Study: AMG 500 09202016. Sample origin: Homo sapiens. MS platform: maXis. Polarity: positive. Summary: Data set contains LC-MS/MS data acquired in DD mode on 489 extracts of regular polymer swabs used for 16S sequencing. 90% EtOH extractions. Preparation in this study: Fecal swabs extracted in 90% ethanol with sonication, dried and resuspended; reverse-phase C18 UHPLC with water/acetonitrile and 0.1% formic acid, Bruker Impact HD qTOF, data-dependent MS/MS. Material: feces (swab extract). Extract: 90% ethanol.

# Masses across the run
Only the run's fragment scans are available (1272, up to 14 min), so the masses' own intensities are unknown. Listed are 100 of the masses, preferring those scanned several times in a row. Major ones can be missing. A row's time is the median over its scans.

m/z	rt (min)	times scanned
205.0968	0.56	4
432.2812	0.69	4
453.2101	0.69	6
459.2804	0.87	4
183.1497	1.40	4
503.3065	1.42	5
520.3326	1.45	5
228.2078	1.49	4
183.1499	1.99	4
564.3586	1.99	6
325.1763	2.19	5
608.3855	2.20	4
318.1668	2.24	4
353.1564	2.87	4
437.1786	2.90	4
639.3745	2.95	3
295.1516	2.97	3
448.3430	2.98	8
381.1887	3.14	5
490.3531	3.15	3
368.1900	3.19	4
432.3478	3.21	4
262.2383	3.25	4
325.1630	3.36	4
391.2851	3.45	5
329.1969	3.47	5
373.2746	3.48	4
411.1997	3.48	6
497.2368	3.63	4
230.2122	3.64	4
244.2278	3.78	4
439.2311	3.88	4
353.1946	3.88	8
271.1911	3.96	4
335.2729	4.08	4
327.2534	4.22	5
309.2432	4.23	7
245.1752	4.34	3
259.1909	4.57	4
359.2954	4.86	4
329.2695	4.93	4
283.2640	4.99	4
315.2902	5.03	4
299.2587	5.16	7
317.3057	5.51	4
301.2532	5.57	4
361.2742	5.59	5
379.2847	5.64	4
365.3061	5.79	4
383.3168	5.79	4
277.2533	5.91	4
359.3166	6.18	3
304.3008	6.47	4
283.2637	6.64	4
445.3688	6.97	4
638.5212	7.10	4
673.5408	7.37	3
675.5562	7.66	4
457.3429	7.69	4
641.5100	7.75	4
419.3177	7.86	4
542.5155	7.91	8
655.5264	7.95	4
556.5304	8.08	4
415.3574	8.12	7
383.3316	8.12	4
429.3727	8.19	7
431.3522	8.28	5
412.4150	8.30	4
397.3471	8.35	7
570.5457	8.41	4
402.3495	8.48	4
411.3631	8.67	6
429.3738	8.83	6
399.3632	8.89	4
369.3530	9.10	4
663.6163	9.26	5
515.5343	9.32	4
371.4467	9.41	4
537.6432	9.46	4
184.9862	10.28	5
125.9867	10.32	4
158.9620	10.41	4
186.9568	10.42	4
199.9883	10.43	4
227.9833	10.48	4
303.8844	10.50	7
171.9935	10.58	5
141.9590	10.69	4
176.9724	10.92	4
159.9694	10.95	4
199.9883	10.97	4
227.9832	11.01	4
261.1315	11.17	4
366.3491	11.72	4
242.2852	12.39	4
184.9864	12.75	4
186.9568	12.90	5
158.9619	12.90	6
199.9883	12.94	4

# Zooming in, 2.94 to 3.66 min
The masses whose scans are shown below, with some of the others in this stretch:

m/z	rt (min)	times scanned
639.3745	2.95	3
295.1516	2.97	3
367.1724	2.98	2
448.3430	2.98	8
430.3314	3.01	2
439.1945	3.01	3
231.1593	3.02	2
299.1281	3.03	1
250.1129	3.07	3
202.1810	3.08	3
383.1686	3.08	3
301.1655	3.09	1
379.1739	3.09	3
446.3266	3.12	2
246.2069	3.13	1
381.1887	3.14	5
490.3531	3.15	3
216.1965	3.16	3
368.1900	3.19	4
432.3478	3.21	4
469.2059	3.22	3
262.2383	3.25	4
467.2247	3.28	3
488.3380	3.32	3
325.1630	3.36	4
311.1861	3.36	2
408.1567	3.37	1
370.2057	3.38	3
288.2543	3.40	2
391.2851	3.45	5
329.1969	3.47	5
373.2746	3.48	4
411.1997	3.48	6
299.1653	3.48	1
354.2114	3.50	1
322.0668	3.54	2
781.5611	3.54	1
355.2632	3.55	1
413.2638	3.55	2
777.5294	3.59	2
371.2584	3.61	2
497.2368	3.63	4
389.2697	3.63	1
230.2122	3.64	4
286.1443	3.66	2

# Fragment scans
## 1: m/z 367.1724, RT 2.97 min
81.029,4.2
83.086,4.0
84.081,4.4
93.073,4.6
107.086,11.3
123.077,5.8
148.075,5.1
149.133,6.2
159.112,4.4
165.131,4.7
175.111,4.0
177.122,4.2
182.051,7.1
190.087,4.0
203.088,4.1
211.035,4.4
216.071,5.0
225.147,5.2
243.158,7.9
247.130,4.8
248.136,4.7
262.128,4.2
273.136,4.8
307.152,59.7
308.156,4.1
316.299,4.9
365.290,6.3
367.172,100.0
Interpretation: Ion formula probably C17H28NaO7+. This scan alone may not settle the call.
Fragment ions: 367.172 precursor; 307.152 C15H24NaO5+; 273.136 C13H21O6+; 247.130 C13H20NaO3+; 243.158 C11H24NaO4+; 225.147 C11H22NaO3+; 175.111 C10H16NaO+; 149.133 C11H17+; 107.086 C8H11+; 83.086 C6H11+

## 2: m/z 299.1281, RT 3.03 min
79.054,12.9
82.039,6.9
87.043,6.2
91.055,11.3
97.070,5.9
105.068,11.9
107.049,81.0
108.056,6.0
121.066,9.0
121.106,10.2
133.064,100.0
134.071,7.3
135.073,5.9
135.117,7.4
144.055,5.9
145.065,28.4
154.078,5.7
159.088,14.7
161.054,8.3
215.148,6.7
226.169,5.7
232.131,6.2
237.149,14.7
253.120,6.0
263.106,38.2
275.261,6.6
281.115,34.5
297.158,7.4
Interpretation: Likely Enterolactone, O=C1OCC(Cc2cccc(O)c2)C1Cc1cccc(O)c1 (C18H18O4, [M+H]+).
Chance of each structure for C18H18O4 [M+H]+: Enterolactone, O=C1OCC(Cc2cccc(O)c2)C1Cc1cccc(O)c1 (0.83); other (0.17)
Fragment ions: 263.106 C18H15O2+; 145.065 C10H9O+; 135.117 C10H15+; 133.064 C9H9O+; 121.066 C8H9O+; 107.049 C7H7O+ (piece *Cc1cccc(O)c1); 91.055 C7H7+ benzyl/tropylium; 79.054 C6H7+

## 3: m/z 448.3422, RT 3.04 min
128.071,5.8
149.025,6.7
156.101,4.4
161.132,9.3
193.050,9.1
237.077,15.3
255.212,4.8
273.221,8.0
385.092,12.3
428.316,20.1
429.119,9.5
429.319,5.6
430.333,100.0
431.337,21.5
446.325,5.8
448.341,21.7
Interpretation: Ion formula C27H46NO4+; adduct and structure open.
Fragment ions: 448.341 precursor; 430.333 C27H44NO3+; 273.221 C19H29O+; 255.212 C19H27+; 193.050 C10H9O4+; 161.132 C12H17+; 149.025 C8H5O3+; 128.071 C6H10NO2+

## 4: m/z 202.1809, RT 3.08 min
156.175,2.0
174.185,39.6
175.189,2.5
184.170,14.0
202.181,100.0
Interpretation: Ion C11H24NO2+, likely [M+H]+ of C11H23NO2; structure open.
Chance of each structure for C11H23NO2 [M+H]+: CCCCCCCCN(C=O)CCO (in silico) (0.18); other (0.82)
Fragment ions: 202.181 precursor; 184.170 C11H22NO+; 174.185 C10H24NO+; 156.175 C10H22N+

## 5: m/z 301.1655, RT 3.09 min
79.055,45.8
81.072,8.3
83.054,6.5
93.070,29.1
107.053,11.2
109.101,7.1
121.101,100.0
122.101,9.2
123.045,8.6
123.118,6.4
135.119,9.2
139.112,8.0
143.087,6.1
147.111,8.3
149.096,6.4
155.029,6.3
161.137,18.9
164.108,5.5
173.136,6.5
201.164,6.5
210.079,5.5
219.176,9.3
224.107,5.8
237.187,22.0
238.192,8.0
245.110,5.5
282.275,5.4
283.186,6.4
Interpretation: Ion formula C15H25O6+; adduct and structure open.
Fragment ions: 149.096 C10H13O+; 139.112 C9H15O+; 123.118 C9H15+; 123.045 C7H7O2+; 121.101 C9H13+; 109.101 C8H13+; 93.070 C7H9+; 79.055 C6H7+

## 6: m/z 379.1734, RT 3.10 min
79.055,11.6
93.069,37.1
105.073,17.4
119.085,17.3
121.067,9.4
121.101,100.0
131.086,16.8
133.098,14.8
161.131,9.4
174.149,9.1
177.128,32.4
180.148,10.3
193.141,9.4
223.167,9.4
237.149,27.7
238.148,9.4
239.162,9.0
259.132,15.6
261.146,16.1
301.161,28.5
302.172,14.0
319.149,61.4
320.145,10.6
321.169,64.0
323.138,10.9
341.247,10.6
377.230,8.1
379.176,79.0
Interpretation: Ion C18H28NaO7+, likely [M+Na]+ of C18H28O7; structure open. Likely class: Carboxylic acids and derivatives.
Fragment ions: 379.176 precursor; 321.169 C16H26NaO5+; 261.146 C14H22NaO3+; 259.132 C14H20NaO3+; 239.162 C12H24NaO3+; 237.149 C14H21O3+; 223.167 C12H24NaO2+; 177.128 C12H17O+; 131.086 C10H11+; 121.101 C9H13+; 119.085 C9H11+; 93.069 C7H9+; 79.055 C6H7+

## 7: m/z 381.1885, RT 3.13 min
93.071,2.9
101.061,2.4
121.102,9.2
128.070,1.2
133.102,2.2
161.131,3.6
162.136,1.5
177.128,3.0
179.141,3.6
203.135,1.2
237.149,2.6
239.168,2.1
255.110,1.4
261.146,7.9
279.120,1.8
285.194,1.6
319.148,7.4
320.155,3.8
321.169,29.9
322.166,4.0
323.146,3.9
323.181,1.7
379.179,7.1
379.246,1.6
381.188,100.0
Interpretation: Ion C18H30NaO7+, likely [M+Na]+ of C18H30O7; structure open.
Chance of each structure for C18H30O7 [M+Na]+: 2-[6-(2,4-diacetyloxybutyl)-3-methyloxan-2-yl]ethyl acetate, CC(=O)OCCC(CC1CCC(C)C(CCOC(C)=O)O1)OC(C)=O (0.15); other (0.85)
Fragment ions: 381.188 precursor; 323.146 C15H24NaO6+; 321.169 C16H26NaO5+; 279.120 C13H20NaO5+; 261.146 C14H22NaO3+; 237.149 C14H21O3+; 179.141 C10H20NaO+; 177.128 C12H17O+; 133.102 C10H13+; 121.102 C9H13+; 93.071 C7H9+

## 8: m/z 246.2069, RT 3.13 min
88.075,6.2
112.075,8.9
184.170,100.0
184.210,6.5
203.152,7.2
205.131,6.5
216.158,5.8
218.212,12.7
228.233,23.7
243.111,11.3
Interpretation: Ion C13H28NO3+, likely [M+H]+ of C13H27NO3; structure open.
Chance of each structure for C13H27NO3 [M+H]+: N-[2-(2-hydroxyethoxy)ethyl]nonanamide, CCCCCCCCC(=O)NCCOCCO (0.35); other (0.65)
Fragment ions: 218.212 C12H28NO2+; 184.170 C11H22NO+; 112.075 C6H10NO+

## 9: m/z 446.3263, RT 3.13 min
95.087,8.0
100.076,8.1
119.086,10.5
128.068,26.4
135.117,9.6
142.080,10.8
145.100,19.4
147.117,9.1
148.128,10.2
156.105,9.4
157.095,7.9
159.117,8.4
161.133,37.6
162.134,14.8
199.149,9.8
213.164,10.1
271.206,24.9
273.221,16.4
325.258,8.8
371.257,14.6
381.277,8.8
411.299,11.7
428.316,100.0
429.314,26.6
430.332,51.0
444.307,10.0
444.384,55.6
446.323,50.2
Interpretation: Neutral losses: H2O to 428.316. Low-mass fragments fit 161.133 C12H17+, 159.117 C12H15+, 147.117 C11H15+, 135.117 C10H15+, 119.086 C9H11+, 100.076 C5H10NO+, 95.087 C7H11+. No formula scored well. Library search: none.

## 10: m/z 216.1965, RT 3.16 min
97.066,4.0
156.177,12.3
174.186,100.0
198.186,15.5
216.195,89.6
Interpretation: Ion C12H26NO2+, likely [M+H]+ of C12H25NO2; structure open. Likely class: Carboxylic acids and derivatives.
Chance of each structure for C12H25NO2 [M+H]+: CCCCCCCCN(CCO)C(C)=O (in silico) (0.20); other (0.80)
Fragment ions: 216.195 precursor; 198.186 C12H24NO+; 174.186 C10H24NO+; 97.066 C6H9O+

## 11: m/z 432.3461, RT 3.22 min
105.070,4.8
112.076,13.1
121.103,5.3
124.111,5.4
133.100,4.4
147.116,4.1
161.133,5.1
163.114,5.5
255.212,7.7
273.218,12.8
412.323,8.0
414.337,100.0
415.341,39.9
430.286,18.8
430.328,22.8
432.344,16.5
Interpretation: Ion formula C27H46NO3+; adduct and structure open. This scan alone may not settle the call.
Fragment ions: 432.344 precursor; 414.337 C27H44NO2+; 255.212 C19H27+; 161.133 C12H17+; 112.076 C6H10NO+; 105.070 C8H9+

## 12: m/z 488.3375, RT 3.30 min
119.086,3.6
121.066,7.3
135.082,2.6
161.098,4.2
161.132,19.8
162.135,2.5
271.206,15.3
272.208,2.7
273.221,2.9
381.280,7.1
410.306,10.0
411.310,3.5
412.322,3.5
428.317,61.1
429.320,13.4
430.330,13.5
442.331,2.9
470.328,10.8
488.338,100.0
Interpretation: Ion C29H46NO5+, likely [M+H]+ of C29H45NO5; structure open.
Fragment ions: 488.338 precursor; 470.328 C29H44NO4+; 442.331 C28H44NO3+; 428.317 C27H42NO3+; 412.322 C27H42NO2+; 410.306 C27H40NO2+; 381.280 C26H37O2+; 273.221 C19H29O+; 271.206 C19H27O+; 161.132 C12H17+; 135.082 C9H11O+; 121.066 C8H9O+; 119.086 C9H11+

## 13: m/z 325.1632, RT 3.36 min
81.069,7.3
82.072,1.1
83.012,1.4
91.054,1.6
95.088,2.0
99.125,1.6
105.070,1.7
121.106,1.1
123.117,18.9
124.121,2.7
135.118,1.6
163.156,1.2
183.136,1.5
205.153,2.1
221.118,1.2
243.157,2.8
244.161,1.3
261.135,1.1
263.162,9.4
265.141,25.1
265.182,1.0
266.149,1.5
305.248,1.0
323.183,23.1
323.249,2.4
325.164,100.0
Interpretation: Ion C15H26NaO6+, likely [M+Na]+ of C15H26O6; structure open.
Chance of each structure for C15H26O6 [M+Na]+: 2,2-bis(acetyloxymethyl)heptyl acetate, CCCCCC(COC(C)=O)(COC(C)=O)COC(C)=O (0.08); (3,6-diacetyloxy-2,4-dimethylheptyl) acetate, CC(=O)OCC(C)C(OC(C)=O)C(C)CC(C)OC(C)=O (0.08); other (0.84)
Fragment ions: 325.164 precursor; 265.141 C13H22NaO4+; 263.162 C14H24NaO3+; 261.135 C12H21O6+; 243.157 C11H24NaO4+; 221.118 C13H17O3+; 183.136 C9H20NaO2+; 135.118 C10H15+; 123.117 C9H15+; 105.070 C8H9+; 91.054 C7H7+; 83.012 C2H4NaO2+; 81.069 C6H9+

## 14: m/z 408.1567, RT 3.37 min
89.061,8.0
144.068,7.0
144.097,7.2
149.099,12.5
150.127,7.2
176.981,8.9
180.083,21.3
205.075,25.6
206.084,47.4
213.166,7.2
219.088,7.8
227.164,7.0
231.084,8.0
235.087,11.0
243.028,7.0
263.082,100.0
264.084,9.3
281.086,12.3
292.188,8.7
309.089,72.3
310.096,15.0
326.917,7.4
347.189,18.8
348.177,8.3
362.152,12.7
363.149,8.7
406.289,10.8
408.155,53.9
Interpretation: Neutral losses: CH2O2 to 362.152. Low-mass fragments fit 89.061 C4H9O2+. No formula scored well. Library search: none.

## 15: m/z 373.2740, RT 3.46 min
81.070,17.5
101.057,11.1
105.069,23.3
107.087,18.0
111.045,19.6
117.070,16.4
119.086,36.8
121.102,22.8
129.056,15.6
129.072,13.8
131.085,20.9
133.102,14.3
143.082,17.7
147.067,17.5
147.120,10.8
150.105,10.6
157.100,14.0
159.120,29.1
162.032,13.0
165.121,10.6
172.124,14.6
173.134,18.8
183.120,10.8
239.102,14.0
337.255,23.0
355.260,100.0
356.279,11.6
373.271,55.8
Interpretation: Low-mass fragments fit 173.134 C13H17+, 133.102 C10H13+, 129.056 C6H9O3+, 121.102 C9H13+, 119.086 C9H11+, 117.070 C9H9+, 111.045 C6H7O2+, 107.087 C8H11+, 81.070 C6H9+. No formula scored well. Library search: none.

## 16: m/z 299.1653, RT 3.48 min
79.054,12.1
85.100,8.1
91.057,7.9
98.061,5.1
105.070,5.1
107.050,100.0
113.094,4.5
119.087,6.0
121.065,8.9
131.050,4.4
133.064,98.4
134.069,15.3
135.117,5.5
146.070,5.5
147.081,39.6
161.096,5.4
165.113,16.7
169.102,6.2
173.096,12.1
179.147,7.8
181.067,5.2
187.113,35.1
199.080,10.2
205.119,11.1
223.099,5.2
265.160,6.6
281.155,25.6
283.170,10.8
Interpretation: Ion formula C19H23O3+; adduct and structure open.
Fragment ions: 281.155 C19H21O2+; 187.113 C13H15O+; 173.096 C12H13O+; 169.102 C13H13+; 161.096 C11H13O+; 147.081 C10H11O+; 135.117 C10H15+; 133.064 C9H9O+; 131.050 C9H7O+; 121.065 C8H9O+; 107.050 C7H7O+; 105.070 C8H9+; 79.054 C6H7+

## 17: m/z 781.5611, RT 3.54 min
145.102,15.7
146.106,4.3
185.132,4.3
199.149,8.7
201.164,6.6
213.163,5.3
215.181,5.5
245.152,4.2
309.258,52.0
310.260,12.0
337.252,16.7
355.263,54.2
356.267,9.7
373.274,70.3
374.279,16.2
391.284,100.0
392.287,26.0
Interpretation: Ion formula C48H77O8+; adduct and structure open.
Fragment ions: 391.284 C24H39O4+; 373.274 C24H37O3+; 355.263 C24H35O2+; 309.258 C23H33+; 215.181 C16H23+; 201.164 C15H21+; 199.149 C15H19+; 185.132 C14H17+; 145.102 C11H13+

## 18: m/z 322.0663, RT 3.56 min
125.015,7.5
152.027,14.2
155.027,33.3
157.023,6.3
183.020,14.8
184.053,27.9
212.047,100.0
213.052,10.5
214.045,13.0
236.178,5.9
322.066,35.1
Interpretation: C16H16ClNO2S, seen as [M+H]+. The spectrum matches Clopidogrel, COC(=O)C(c1ccccc1Cl)N1CCc2sccc2C1 (MSI level 2).
Fragment ions: 322.066 precursor; 212.047 C10H11ClNO2+; 184.053 C9H11ClNO+; 183.020 C9H8ClO2+ (piece *C(C(=O)OC)c1ccccc1Cl); 155.027 C8H8ClO+; 152.027 C8H7ClN+; 125.015 C7H6Cl+ chlorobenzyl

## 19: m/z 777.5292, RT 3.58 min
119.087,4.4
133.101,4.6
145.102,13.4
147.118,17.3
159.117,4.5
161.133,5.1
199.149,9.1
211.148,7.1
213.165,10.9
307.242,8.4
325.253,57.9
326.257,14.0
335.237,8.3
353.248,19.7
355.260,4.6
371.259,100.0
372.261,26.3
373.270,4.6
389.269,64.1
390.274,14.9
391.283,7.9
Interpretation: Ion formula C48H73O8+; adduct and structure open. Likely class: Steroids and steroid derivatives.
Fragment ions: 389.269 C24H37O4+; 371.259 C24H35O3+; 353.248 C24H33O2+; 335.237 C24H31O+; 325.253 C23H33O+; 307.242 C23H31+; 213.165 C16H21+; 211.148 C16H19+; 199.149 C15H19+; 161.133 C12H17+; 159.117 C12H15+; 147.118 C11H15+; 145.102 C11H13+; 133.101 C10H13+

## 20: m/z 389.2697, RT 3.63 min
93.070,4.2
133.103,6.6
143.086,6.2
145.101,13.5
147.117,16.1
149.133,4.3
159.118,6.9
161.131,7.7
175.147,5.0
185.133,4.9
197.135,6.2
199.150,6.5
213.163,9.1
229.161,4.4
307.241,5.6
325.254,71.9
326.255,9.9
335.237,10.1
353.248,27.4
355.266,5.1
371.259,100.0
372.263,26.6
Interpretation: Ion formula C24H37O4+; adduct and structure open.
Fragment ions: 371.259 C24H35O3+; 353.248 C24H33O2+; 335.237 C24H31O+; 325.254 C23H33O+; 307.241 C23H31+; 213.163 C16H21+; 199.150 C15H19+; 185.133 C14H17+; 159.118 C12H15+; 149.133 C11H17+; 147.117 C11H15+; 145.101 C11H13+; 143.086 C11H11+; 93.070 C7H9+

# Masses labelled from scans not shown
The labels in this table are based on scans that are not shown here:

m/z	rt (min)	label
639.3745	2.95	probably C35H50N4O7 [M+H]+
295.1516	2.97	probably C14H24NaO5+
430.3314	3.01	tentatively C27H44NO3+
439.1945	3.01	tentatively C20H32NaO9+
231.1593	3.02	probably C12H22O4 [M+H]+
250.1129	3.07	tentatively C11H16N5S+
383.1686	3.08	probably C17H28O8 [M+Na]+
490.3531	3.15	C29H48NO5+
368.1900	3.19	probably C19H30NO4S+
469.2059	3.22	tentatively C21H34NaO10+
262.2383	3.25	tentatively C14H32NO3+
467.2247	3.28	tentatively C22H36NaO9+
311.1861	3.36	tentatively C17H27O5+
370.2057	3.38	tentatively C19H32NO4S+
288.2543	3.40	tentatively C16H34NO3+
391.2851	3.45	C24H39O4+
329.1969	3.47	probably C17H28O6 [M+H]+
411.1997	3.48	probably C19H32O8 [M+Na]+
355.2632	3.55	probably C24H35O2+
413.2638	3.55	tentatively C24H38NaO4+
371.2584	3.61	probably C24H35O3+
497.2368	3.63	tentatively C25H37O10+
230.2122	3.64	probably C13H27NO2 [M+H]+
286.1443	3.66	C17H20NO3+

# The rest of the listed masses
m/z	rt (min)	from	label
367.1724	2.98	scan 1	tentatively C17H28NaO7+
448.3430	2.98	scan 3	C27H46NO4+
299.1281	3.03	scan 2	likely Enterolactone, C18H18O4 [M+H]+
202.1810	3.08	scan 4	probably C11H23NO2 [M+H]+
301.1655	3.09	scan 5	C15H25O6+
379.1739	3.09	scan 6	probably C18H28O7 [M+Na]+
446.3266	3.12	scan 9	unknown
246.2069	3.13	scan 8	probably C13H27NO3 [M+H]+
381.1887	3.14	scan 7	probably C18H30O7 [M+Na]+
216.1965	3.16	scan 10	probably C12H25NO2 [M+H]+
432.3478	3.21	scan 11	probably C27H46NO3+
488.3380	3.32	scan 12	probably C29H45NO5 [M+H]+
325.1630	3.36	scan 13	probably C15H26O6 [M+Na]+
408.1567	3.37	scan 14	unknown
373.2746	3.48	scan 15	unknown
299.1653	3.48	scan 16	C19H23O3+
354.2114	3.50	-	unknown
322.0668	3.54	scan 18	putatively Clopidogrel, C16H16ClNO2S [M+H]+
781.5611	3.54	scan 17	C48H77O8+
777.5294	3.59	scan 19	C48H73O8+
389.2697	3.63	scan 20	C24H37O4+